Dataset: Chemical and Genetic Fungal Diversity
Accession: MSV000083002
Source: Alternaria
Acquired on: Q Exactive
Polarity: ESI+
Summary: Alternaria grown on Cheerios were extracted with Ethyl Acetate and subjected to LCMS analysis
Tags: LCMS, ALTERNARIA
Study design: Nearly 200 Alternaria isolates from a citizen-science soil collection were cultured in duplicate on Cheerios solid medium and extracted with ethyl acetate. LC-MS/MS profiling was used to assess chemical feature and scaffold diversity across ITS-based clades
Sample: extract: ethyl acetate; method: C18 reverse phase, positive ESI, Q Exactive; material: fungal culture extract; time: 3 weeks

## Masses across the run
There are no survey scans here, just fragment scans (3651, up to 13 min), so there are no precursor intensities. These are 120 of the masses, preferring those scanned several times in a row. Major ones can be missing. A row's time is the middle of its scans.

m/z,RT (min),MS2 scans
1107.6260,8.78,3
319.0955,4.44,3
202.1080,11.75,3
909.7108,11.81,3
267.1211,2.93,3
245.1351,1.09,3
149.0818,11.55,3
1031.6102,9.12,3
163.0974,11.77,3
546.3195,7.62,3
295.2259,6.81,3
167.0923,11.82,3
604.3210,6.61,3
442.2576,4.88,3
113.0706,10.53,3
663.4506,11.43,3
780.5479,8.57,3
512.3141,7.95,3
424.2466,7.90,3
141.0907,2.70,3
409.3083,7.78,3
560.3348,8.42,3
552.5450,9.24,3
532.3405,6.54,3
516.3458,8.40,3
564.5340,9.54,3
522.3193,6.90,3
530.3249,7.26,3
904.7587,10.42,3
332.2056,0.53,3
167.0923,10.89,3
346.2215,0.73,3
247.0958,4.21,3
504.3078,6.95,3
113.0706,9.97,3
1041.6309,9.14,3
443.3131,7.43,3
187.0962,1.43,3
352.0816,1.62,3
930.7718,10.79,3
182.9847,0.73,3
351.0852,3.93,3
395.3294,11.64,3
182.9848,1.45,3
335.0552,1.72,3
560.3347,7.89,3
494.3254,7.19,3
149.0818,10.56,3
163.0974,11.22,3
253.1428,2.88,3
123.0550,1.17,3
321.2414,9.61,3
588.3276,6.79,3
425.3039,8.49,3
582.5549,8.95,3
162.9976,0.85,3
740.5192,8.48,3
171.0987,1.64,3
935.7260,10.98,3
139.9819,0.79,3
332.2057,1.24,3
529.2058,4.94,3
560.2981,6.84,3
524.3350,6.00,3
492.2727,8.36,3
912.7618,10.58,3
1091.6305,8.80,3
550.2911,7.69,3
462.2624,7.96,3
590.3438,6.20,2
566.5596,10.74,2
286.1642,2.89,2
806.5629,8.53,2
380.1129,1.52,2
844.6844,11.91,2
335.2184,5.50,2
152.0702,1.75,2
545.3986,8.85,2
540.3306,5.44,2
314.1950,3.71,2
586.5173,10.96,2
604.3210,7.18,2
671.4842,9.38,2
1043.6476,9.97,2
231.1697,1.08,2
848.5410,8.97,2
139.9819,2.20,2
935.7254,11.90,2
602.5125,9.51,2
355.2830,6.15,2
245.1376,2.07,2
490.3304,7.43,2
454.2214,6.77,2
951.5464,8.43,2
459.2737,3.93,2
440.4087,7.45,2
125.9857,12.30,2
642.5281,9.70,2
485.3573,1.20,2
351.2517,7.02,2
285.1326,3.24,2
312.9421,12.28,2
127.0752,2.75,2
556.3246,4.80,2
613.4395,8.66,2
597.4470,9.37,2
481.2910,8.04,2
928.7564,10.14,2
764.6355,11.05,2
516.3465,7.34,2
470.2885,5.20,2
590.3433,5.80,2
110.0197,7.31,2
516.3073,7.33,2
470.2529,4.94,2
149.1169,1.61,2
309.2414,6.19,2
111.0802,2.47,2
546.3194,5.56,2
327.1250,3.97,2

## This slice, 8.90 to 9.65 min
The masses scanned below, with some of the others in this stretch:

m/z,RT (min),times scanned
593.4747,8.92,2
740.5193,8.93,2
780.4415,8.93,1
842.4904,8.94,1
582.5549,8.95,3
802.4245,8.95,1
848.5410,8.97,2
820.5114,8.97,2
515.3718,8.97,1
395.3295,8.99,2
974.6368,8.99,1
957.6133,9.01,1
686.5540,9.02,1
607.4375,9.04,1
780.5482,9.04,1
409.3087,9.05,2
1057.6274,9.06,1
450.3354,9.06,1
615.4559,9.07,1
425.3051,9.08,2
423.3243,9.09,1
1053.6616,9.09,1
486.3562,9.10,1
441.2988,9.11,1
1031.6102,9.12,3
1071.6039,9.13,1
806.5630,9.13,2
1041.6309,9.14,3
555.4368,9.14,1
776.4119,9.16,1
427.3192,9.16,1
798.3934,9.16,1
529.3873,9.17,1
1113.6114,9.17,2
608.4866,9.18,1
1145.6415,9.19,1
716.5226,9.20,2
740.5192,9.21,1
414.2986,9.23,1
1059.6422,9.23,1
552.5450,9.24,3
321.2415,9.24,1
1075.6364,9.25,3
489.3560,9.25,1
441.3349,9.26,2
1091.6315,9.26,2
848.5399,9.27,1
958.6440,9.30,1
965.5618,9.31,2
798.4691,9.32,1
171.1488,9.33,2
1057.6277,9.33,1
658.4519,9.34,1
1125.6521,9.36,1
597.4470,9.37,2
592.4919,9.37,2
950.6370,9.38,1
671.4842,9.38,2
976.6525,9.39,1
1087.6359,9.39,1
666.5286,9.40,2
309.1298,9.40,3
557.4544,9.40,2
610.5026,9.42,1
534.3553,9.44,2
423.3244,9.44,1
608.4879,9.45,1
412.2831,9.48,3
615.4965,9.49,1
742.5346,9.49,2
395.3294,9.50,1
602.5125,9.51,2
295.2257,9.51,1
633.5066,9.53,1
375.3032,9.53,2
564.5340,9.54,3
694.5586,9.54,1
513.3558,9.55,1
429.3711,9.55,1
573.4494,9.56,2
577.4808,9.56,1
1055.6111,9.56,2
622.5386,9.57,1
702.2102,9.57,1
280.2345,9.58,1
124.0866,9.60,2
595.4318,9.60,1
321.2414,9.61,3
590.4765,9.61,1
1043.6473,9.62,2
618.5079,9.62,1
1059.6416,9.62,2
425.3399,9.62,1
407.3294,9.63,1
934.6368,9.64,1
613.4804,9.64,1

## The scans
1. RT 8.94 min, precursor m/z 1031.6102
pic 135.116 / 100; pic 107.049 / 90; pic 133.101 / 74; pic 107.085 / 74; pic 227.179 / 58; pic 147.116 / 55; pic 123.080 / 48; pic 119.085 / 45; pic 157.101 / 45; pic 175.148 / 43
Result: Low-mass fragments fit 157.101 C12H13+, 135.116 C10H15+, 123.080 C8H11O+, 119.085 C9H11+, 107.085 C8H11+, 107.049 C7H7O+.

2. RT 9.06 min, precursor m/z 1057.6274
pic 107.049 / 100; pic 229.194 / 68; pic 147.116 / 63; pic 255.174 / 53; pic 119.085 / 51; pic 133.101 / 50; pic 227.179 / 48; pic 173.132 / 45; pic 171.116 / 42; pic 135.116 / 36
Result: Low-mass fragments fit 173.132 C13H17+, 171.116 C13H15+, 135.116 C10H15+, 119.085 C9H11+, 107.049 C7H7O+.

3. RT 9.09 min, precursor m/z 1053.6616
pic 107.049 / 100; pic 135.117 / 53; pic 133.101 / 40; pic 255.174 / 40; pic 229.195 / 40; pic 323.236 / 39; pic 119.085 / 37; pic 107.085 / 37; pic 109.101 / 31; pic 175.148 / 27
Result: Low-mass fragments fit 135.117 C10H15+, 119.085 C9H11+, 109.101 C8H13+, 107.085 C8H11+, 107.049 C7H7O+.

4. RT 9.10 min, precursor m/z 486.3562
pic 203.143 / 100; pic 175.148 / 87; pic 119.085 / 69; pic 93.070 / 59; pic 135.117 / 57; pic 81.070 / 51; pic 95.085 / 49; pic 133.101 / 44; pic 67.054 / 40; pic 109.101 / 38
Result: Level 3: related to the [M+NH4]+ ion of Zizyberanalic acid, C=C(C)C1CCC2(C(=O)O)CCC3(C)C(CCC4C5(C)C(C=O)C(O)C(C)(C)C5CCC43C)C12, with -H2 (-2.0157 Da). Likely C30H44O4, observed as [M+NH4]+. The formula is firmer than the structure.
Peak assignments: m/z 67.054 C5H7+ | m/z 81.070 C6H9+ | m/z 93.070 C7H9+ | m/z 95.085 C7H11+ | m/z 109.101 C8H13+ | m/z 119.085 C9H11+ | m/z 135.117 C10H15+ | m/z 175.148 C13H19+

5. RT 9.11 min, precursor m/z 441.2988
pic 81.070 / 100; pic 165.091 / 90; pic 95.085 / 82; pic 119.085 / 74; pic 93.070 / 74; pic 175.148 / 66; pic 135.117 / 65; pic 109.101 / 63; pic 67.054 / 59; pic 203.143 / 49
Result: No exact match. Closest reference: Bufalin, CC12CCC(O)CC1CCC1C2CCC2(C)C(c3ccc(=O)oc3)CCC12O ([M+H]+ 387.2530), shifted by +54.0470 (+C4H6). That gives C28H40O4 ([M+H]+). The scaffold is a hypothesis.
Peak assignments: m/z 67.054 C5H7+ | m/z 81.070 C6H9+ | m/z 93.070 C7H9+ | m/z 95.085 C7H11+ | m/z 109.101 C8H13+ | m/z 119.085 C9H11+ | m/z 135.117 C10H15+ | m/z 175.148 C13H19+

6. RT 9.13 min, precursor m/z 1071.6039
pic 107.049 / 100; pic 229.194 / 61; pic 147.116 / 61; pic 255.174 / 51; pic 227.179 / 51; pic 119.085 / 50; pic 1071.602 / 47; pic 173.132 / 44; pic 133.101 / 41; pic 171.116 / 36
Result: Low-mass fragments fit 173.132 C13H17+, 171.116 C13H15+, 119.085 C9H11+, 107.049 C7H7O+.

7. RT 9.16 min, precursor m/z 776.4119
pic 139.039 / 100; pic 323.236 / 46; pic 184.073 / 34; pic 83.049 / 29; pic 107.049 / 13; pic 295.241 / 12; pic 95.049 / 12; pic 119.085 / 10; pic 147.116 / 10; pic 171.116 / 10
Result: Low-mass fragments fit 171.116 C13H15+, 139.039 C7H7O3+, 119.085 C9H11+, 107.049 C7H7O+, 95.049 C6H7O+, 83.049 C5H7O+.

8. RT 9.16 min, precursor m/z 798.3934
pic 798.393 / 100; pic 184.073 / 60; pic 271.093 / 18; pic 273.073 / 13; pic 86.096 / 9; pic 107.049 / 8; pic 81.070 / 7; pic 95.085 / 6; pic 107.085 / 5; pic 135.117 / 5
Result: Low-mass fragments fit 135.117 C10H15+, 107.085 C8H11+, 107.049 C7H7O+, 95.085 C7H11+, 86.096 C5H12N+, 81.070 C6H9+.

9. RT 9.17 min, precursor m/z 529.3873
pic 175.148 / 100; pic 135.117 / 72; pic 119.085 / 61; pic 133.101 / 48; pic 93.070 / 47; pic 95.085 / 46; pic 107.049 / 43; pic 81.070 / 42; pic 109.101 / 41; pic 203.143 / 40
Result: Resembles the [M+H]+ spectrum of a known compound (CC(C(O)C=CC(C)(C)O)C1CCC2(C)C3C(=O)C=C4C(CCC(O)C4(C)C)C3(C)CCC12C, m/z 473.3625); the precursor differs by +C3H4O. So [M+H]+ of C33H52O5. The link is tentative.
Peak assignments: m/z 81.070 C6H9+ | m/z 93.070 C7H9+ | m/z 95.085 C7H11+ | m/z 109.101 C8H13+ | m/z 119.085 C9H11+ | m/z 135.117 C10H15+ | m/z 175.148 C13H19+ | m/z 203.143 C14H19O+

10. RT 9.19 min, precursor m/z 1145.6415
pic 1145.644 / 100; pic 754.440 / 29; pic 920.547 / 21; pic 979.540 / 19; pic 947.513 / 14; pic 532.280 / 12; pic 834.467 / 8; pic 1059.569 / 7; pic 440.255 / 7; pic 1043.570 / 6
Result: No annotation.

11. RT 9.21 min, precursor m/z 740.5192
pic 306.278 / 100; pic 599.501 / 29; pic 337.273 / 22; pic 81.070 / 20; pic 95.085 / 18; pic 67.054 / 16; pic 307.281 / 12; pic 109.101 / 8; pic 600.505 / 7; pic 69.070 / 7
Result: Likely formula C41H74NO8P ([M+H]+, ion C41H75NO8P+). Estimated probability 0.99. Class: Glycerophospholipids.
Peak assignments: m/z 67.054 C5H7+ | m/z 69.070 C5H9+ | m/z 81.070 C6H9+ | m/z 95.085 C7H11+ | m/z 109.101 C8H13+ | m/z 306.278 C20H36NO+ | m/z 337.273 C21H37O3+ | m/z 599.501 C39H67O4+

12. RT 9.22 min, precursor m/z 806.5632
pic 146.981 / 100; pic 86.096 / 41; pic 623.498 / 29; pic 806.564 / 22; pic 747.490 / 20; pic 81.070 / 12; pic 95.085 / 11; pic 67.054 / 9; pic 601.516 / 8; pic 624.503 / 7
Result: Likely formula C44H82NO8P ([M+Na]+, ion C44H82NNaO8P+). Estimated probability 0.84. Class: Glycerophospholipids.
Peak assignments: m/z 67.054 C5H7+ | m/z 81.070 C6H9+ | m/z 86.096 C5H12N+ | m/z 95.085 C7H11+ | m/z 146.981 C2H5NaO4P+ | m/z 747.490 C41H73NaO8P+ loss of C3H9N | m/z 806.564 C44H82NNaO8P+ precursor

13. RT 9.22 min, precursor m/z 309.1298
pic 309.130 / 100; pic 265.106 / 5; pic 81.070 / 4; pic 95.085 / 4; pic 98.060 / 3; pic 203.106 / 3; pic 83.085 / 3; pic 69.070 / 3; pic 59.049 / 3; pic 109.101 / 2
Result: Likely formula C14H22O6 ([M+Na]+, ion C14H22NaO6+). Estimated probability 0.80.
Peak assignments: m/z 59.049 C3H7O+ | m/z 69.070 C5H9+ | m/z 81.070 C6H9+ | m/z 83.085 C6H11+ | m/z 95.085 C7H11+ | m/z 109.101 C8H13+ | m/z 203.106 C13H15O2+ | m/z 309.130 C14H22NaO6+ precursor

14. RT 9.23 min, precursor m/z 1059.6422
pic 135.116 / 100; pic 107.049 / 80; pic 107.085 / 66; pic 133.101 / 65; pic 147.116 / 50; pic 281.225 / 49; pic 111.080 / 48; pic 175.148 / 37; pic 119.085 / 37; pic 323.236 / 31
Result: Low-mass fragments fit 135.116 C10H15+, 119.085 C9H11+, 111.080 C7H11O+, 107.085 C8H11+, 107.049 C7H7O+.

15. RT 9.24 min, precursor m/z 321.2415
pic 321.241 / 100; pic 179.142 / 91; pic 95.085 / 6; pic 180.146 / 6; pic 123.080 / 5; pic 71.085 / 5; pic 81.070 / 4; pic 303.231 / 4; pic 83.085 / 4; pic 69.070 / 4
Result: Tentatively the lipid FA 20:4;O (C20H32O3, [M+H]+). Estimated probability 0.52.
Peak assignments: m/z 69.070 C5H9+ | m/z 71.085 C5H11+ | m/z 81.070 C6H9+ | m/z 83.085 C6H11+ | m/z 95.085 C7H11+ | m/z 123.080 C8H11O+ | m/z 179.142 C12H19O+ | m/z 303.231 C20H31O2+ loss of H2O | m/z 321.241 C20H33O3+ precursor

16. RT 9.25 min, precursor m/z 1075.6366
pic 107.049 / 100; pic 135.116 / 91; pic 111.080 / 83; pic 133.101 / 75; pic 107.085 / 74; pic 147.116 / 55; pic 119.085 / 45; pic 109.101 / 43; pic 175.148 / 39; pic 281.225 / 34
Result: Low-mass fragments fit 135.116 C10H15+, 119.085 C9H11+, 111.080 C7H11O+, 109.101 C8H13+, 107.085 C8H11+, 107.049 C7H7O+.

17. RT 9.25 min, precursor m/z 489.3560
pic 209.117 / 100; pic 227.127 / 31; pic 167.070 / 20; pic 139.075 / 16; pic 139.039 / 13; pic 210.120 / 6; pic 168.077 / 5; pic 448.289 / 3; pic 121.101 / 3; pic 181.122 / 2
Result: Ion formula C30H49O5+; adduct and structure open. Estimated probability 0.95. Class: Fatty Acyls.
Peak assignments: m/z 139.039 C7H7O3+ | m/z 139.075 C8H11O2+ | m/z 167.070 C9H11O3+ | m/z 209.117 C12H17O3+ | m/z 227.127 C12H19O4+

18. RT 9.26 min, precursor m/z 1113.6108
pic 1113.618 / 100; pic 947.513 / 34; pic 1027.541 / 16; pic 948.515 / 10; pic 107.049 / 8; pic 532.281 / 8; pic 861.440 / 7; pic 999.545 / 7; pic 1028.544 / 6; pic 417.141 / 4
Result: Low-mass fragments fit 107.049 C7H7O+.

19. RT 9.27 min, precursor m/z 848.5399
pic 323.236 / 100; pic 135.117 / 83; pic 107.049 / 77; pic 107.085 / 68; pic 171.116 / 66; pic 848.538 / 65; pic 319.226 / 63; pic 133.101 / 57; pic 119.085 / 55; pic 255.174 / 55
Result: Low-mass fragments fit 171.116 C13H15+, 135.117 C10H15+, 119.085 C9H11+, 107.085 C8H11+, 107.049 C7H7O+.

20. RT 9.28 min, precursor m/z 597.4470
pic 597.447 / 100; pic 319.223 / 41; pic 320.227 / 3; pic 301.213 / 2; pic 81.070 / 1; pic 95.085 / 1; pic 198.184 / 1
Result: Ion formula probably C36H62NaO5+. Estimated probability 0.64.
Peak assignments: m/z 319.223 C18H32NaO3+ | m/z 597.447 C36H62NaO5+ precursor
Structure candidates for C36H62O5 [M+Na]+, most likely first: CCC=CCC=CCC(O)CCCCCCCCC(=O)OC(CC=CCC=CCC)CCCCCCCCC(=O)O 0.10 | CCC=CCCC(O)CC=CCCCCCCCC(=O)OC(CC=CCCCCCCCC(=O)O)CCC=CCC 0.05 | not listed 0.85

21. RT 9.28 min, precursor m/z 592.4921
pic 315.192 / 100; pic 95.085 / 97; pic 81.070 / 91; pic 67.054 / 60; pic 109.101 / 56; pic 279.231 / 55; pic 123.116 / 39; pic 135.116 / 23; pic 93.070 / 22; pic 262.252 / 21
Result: Ion formula C36H66NO5+; adduct and structure open. Estimated probability 0.96.
Peak assignments: m/z 67.054 C5H7+ | m/z 81.070 C6H9+ | m/z 93.070 C7H9+ | m/z 95.085 C7H11+ | m/z 109.101 C8H13+ | m/z 123.116 C9H15+ | m/z 135.116 C10H15+ | m/z 262.252 C18H32N+ | m/z 279.231 C18H31O2+

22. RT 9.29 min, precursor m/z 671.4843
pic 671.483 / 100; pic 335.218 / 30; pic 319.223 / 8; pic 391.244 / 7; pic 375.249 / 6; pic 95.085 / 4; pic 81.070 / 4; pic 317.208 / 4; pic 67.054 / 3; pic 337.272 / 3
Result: Ion formula probably C39H68NaO7+.
Peak assignments: m/z 67.054 C5H7+ | m/z 81.070 C6H9+ | m/z 95.085 C7H11+ | m/z 317.208 C18H30NaO3+ | m/z 319.223 C18H32NaO3+ | m/z 335.218 C18H32NaO4+ | m/z 337.272 C21H37O3+ | m/z 375.249 C21H36NaO4+ | m/z 391.244 C21H36NaO5+ | m/z 671.483 C39H68NaO7+ precursor

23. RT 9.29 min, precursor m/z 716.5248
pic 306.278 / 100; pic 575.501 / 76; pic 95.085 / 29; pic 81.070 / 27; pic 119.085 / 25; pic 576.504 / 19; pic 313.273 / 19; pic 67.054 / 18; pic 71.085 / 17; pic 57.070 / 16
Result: Low-mass fragments fit 119.085 C9H11+, 95.085 C7H11+, 81.070 C6H9+, 71.085 C5H11+, 67.054 C5H7+, 57.070 C4H9+.

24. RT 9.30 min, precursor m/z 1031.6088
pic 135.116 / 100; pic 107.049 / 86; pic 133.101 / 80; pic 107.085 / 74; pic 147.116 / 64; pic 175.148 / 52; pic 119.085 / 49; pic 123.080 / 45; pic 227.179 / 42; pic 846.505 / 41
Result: Low-mass fragments fit 135.116 C10H15+, 123.080 C8H11O+, 119.085 C9H11+, 107.085 C8H11+, 107.049 C7H7O+.

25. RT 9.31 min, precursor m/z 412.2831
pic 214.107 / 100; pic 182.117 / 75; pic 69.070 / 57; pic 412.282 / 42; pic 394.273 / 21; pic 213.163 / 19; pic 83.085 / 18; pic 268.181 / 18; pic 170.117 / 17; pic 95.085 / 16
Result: Ion formula probably C26H38NO3+. Estimated probability 0.90.
Peak assignments: m/z 69.070 C5H9+ | m/z 83.085 C6H11+ | m/z 95.085 C7H11+ | m/z 170.117 C9H16NO2+ | m/z 182.117 C10H16NO2+ | m/z 213.163 C16H21+ | m/z 268.181 C19H24O+• | m/z 394.273 C26H36NO2+ loss of H2O | m/z 412.282 C26H38NO3+ precursor

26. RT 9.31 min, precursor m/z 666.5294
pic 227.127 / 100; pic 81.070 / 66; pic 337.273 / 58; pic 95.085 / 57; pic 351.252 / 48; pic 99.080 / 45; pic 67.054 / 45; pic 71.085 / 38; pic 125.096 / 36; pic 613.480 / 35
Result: Ranked ion formulas (unconfirmed): C39H72NO7+ 0.58. If C39H72NO7+: peaks explained: 613.480 C39H65O5+, 351.252 C21H35O4+, 337.273 C21H37O3+, 227.127 C12H19O4+, 125.096 C8H13O+, 99.080 C6H11O+, 95.085 C7H11+, 81.070 C6H9+, 71.085 C5H11+, 67.054 C5H7+.

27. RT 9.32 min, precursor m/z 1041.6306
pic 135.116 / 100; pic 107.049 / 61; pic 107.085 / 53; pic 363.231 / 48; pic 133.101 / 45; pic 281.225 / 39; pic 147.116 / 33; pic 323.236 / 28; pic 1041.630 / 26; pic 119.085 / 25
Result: Low-mass fragments fit 135.116 C10H15+, 119.085 C9H11+, 107.085 C8H11+, 107.049 C7H7O+.

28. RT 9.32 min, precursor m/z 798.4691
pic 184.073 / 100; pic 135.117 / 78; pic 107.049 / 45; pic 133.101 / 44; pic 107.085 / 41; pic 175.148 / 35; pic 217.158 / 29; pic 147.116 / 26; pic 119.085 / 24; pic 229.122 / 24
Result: Low-mass fragments fit 135.117 C10H15+, 119.085 C9H11+, 107.085 C8H11+, 107.049 C7H7O+.

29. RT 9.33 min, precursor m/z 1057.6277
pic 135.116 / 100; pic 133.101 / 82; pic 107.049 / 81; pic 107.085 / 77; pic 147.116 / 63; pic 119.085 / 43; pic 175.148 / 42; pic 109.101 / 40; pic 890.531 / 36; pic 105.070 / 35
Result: Low-mass fragments fit 135.116 C10H15+, 119.085 C9H11+, 109.101 C8H13+, 107.085 C8H11+, 107.049 C7H7O+, 105.070 C8H9+.

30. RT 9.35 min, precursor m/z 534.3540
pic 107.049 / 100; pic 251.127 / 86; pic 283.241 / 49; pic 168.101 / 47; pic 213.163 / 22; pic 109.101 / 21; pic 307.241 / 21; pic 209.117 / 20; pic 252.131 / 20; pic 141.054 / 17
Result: Ranked ion formulas (unconfirmed): C27H53NO7P+ 0.66; C34H48NO4+ 0.22. If right, neutral C27H52NO7P, [M+H]+. If C27H53NO7P+: peaks explained: 283.241 C21H31+, 251.127 C14H19O4+, 213.163 C16H21+, 209.117 C12H17O3+, 168.101 C9H14NO2+, 141.054 C7H9O3+, 109.101 C8H13+, 107.049 C7H7O+.

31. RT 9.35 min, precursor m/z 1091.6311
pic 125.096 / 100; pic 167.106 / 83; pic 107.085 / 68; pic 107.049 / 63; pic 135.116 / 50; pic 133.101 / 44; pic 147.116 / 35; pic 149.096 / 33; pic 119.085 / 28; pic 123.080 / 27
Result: Low-mass fragments fit 149.096 C10H13O+, 135.116 C10H15+, 125.096 C8H13O+, 123.080 C8H11O+, 119.085 C9H11+, 107.085 C8H11+, 107.049 C7H7O+.

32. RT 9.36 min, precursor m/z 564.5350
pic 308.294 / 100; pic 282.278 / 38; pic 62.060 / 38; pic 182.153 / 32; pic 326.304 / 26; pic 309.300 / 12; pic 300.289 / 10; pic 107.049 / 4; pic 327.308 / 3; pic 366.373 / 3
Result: Ion formula probably C36H70NO3+. This scan alone may not settle the call. Estimated probability 0.79.
Peak assignments: m/z 62.060 C2H8NO+ | m/z 107.049 C7H7O+ | m/z 182.153 C11H20NO+ | m/z 282.278 C18H36NO+ | m/z 300.289 C18H38NO2+ | m/z 308.294 C20H38NO+ | m/z 326.304 C20H40NO2+
Structure candidates for C36H69NO3 [M+H]+, most likely first: N-hexadecanoyl-N-(2-hydroxyethyl)octadec-9-enamide, CCCCCCCCC=CCCCCCCCC(=O)N(CCO)C(=O)CCCCCCCCCCCCCCC 0.14 | CCCCCCCCC=CCCCCCCCC(=O)NCCOC(=O)CCCCCCCCCCCCCCC (in silico) 0.07 | CCCCCCCCC=CCCCCCCCC(=O)OCCNC(=O)CCCCCCCCCCCCCCC (in silico) 0.05 | not listed 0.74

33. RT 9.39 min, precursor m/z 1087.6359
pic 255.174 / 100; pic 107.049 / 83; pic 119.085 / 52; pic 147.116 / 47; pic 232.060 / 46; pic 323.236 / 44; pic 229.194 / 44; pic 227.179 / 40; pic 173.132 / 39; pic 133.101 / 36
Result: Low-mass fragments fit 173.132 C13H17+, 119.085 C9H11+, 107.049 C7H7O+.

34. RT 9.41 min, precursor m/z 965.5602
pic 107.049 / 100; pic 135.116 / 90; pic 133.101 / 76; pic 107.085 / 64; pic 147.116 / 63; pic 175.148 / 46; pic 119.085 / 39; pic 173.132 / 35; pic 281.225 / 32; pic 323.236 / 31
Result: Low-mass fragments fit 173.132 C13H17+, 135.116 C10H15+, 119.085 C9H11+, 107.085 C8H11+, 107.049 C7H7O+.

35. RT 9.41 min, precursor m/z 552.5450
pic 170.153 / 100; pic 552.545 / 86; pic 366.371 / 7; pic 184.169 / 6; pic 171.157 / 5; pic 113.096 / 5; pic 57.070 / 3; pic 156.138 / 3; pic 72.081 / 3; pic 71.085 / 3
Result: Likely formula C34H69N3O2 ([M+H]+, ion C34H70N3O2+). Estimated probability 0.80. Class: Fatty Acyls.
Peak assignments: m/z 113.096 C7H13O+ | m/z 170.153 C10H20NO+ | m/z 184.169 C11H22NO+ | m/z 366.371 C24H48NO+ | m/z 552.545 C34H70N3O2+ precursor
Structure candidates for C34H69N3O2 [M+H]+, most likely first: CCCCCCCCCCCCCCCCCCCC(=O)NCCCCNCCCNC(=O)CCCCCC (in silico) 0.12 | not listed 0.88

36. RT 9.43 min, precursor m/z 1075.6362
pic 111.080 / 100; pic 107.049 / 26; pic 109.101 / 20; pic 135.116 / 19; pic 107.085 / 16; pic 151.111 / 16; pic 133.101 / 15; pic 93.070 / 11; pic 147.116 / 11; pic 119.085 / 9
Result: Low-mass fragments fit 151.111 C10H15O+, 135.116 C10H15+, 119.085 C9H11+, 111.080 C7H11O+, 109.101 C8H13+, 107.085 C8H11+, 107.049 C7H7O+, 93.070 C7H9+.

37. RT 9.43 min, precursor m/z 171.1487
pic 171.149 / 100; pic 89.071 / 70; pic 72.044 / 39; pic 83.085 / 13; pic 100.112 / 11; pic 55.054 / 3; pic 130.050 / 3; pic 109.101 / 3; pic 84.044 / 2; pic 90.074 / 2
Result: Likely formula C9H18N2O ([M+H]+, ion C9H19N2O+). Estimated probability 0.88.
Peak assignments: m/z 55.054 C4H7+ | m/z 72.044 C3H6NO+ loss of C6H13N | m/z 83.085 C6H11+ loss of C3H8N2O | m/z 89.071 C3H9N2O+ loss of C6H10 | m/z 100.112 C6H14N+ loss of C3H5NO | m/z 171.149 C9H19N2O+ precursor
Structure candidates for C9H18N2O [M+H]+, most likely first: 3-Cyclohexyl-1,1-dimethylurea, CN(C)C(=O)NC1CCCCC1 0.27 | not listed 0.73

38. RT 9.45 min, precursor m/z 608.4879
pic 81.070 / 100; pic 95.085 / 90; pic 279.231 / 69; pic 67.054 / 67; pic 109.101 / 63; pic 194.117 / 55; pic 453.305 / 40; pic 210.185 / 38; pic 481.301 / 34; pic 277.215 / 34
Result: Ion formula probably C36H66NO6+. This scan alone may not settle the call. Estimated probability 0.72.
Peak assignments: m/z 67.054 C5H7+ | m/z 81.070 C6H9+ | m/z 95.085 C7H11+ | m/z 109.101 C8H13+ | m/z 194.117 C11H16NO2+ | m/z 210.185 C13H24NO+ | m/z 277.215 C18H29O2+ | m/z 279.231 C18H31O2+

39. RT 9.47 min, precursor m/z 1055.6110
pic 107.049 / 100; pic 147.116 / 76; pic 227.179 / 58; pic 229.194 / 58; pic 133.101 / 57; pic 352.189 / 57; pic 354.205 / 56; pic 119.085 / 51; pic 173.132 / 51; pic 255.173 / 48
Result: Likely formula C34H41NO4 ([2M+H]+, ion C68H83N2O8+). Another ion of the same compound would help confirm this. Estimated probability 0.72.
Peak assignments: m/z 107.049 C7H7O+ | m/z 119.085 C9H11+ | m/z 173.132 C13H17+ | m/z 227.179 C17H23+ | m/z 229.194 C17H25+ | m/z 255.173 C18H23O+ | m/z 352.189 C22H26NO3+ | m/z 354.205 C22H28NO3+

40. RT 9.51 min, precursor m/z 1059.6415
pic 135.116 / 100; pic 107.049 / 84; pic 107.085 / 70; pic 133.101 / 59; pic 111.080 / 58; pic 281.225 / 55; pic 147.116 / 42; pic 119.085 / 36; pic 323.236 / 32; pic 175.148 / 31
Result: Low-mass fragments fit 135.116 C10H15+, 119.085 C9H11+, 111.080 C7H11O+, 107.085 C8H11+, 107.049 C7H7O+.

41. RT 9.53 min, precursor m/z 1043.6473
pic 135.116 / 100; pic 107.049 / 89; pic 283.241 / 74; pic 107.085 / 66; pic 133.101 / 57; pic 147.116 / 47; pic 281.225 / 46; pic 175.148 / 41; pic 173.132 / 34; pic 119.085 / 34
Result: Low-mass fragments fit 173.132 C13H17+, 135.116 C10H15+, 119.085 C9H11+, 107.085 C8H11+, 107.049 C7H7O+.

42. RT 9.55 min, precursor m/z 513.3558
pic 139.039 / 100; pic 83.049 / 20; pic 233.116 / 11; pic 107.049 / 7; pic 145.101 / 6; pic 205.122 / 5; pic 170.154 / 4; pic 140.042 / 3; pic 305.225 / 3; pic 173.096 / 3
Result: Ion formula C32H49O5+; adduct and structure open. Estimated probability 0.92.
Peak assignments: m/z 83.049 C5H7O+ | m/z 107.049 C7H7O+ | m/z 139.039 C7H7O3+ | m/z 145.101 C11H13+ | m/z 205.122 C13H17O2+ | m/z 233.116 C14H17O3+

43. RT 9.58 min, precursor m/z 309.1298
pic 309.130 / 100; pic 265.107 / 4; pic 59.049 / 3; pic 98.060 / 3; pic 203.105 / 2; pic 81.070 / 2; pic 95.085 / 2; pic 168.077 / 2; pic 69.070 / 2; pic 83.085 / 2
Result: Ion formula probably C14H22NaO6+. Estimated probability 0.70.
Peak assignments: m/z 59.049 C3H7O+ | m/z 69.070 C5H9+ | m/z 81.070 C6H9+ | m/z 83.085 C6H11+ | m/z 95.085 C7H11+ | m/z 168.077 C9H12O3+• | m/z 203.105 C13H15O2+ | m/z 309.130 C14H22NaO6+ precursor

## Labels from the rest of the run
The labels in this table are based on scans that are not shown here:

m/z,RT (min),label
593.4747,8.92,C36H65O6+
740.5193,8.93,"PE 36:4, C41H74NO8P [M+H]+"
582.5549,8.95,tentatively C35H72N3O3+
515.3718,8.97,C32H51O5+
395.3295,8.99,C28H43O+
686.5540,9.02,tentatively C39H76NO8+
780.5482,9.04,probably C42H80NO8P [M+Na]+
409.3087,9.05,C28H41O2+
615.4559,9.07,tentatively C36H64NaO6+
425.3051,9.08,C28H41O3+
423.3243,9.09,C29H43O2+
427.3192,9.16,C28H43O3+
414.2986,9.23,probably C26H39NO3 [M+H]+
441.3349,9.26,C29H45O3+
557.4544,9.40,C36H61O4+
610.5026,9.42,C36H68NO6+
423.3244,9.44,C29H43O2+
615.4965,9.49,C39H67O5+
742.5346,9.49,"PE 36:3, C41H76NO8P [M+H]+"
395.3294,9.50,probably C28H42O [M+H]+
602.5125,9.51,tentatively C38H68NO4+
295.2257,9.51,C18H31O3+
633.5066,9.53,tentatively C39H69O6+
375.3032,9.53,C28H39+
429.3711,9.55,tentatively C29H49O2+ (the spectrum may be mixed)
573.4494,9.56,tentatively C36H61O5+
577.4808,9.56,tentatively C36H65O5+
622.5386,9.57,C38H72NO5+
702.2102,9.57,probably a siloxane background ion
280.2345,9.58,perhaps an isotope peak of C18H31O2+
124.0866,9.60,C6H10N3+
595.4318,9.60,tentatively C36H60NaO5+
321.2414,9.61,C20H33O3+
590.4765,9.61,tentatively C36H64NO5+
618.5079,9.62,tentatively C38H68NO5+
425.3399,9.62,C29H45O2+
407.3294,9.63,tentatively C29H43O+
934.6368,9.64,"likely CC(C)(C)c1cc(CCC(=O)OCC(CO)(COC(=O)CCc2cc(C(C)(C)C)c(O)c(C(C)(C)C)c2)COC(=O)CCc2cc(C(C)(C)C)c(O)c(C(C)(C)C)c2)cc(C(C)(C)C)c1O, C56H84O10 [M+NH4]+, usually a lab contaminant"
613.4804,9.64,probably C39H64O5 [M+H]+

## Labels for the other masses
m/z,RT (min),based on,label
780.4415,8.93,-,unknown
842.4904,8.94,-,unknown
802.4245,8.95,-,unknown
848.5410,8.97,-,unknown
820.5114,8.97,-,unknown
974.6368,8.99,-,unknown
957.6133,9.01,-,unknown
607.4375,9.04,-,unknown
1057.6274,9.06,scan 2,unknown
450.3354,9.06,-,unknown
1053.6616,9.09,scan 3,unknown
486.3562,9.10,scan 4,probably C30H44O4 [M+NH4]+
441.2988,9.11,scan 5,probably C28H40O4 [M+H]+
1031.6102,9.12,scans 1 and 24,unknown
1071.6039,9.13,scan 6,unknown
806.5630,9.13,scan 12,probably C44H82NO8P [M+Na]+
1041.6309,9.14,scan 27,unknown
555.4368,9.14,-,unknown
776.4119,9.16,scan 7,unknown
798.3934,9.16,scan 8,unknown
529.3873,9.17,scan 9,probably C33H52O5 [M+H]+
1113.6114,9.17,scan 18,unknown
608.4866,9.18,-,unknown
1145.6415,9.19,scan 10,unknown
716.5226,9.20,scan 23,unknown
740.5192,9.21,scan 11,probably C41H74NO8P [M+H]+
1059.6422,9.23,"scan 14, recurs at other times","unknown (perhaps background, or a peak's tail)"
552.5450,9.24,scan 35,probably C34H69N3O2 [M+H]+
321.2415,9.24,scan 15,"tentatively FA 20:4;O, C20H32O3 [M+H]+"
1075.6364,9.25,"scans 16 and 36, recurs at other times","unknown (perhaps background, or a peak's tail)"
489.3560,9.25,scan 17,C30H49O5+
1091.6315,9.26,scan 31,unknown
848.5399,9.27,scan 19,unknown
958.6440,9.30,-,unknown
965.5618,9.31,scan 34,unknown
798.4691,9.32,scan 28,unknown
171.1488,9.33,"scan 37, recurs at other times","probably C9H18N2O [M+H]+ (perhaps background, or a peak's tail)"
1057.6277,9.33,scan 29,unknown
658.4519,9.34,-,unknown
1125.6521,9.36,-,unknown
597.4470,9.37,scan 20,tentatively C36H62NaO5+
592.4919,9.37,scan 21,C36H66NO5+
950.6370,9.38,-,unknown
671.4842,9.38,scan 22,tentatively C39H68NaO7+
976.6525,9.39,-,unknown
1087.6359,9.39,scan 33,unknown
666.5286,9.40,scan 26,unknown
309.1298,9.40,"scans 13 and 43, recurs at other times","probably C14H22O6 [M+Na]+ (perhaps background, or a peak's tail)"
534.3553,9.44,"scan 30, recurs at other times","unknown (perhaps background, or a peak's tail)"
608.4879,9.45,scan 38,tentatively C36H66NO6+
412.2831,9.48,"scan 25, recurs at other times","tentatively C26H38NO3+ (perhaps background, or a peak's tail)"
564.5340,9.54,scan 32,tentatively C36H70NO3+
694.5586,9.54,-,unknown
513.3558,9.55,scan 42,C32H49O5+
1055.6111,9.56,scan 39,probably C34H41NO4 [2M+H]+
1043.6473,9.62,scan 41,unknown
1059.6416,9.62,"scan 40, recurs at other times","unknown (perhaps background, or a peak's tail)"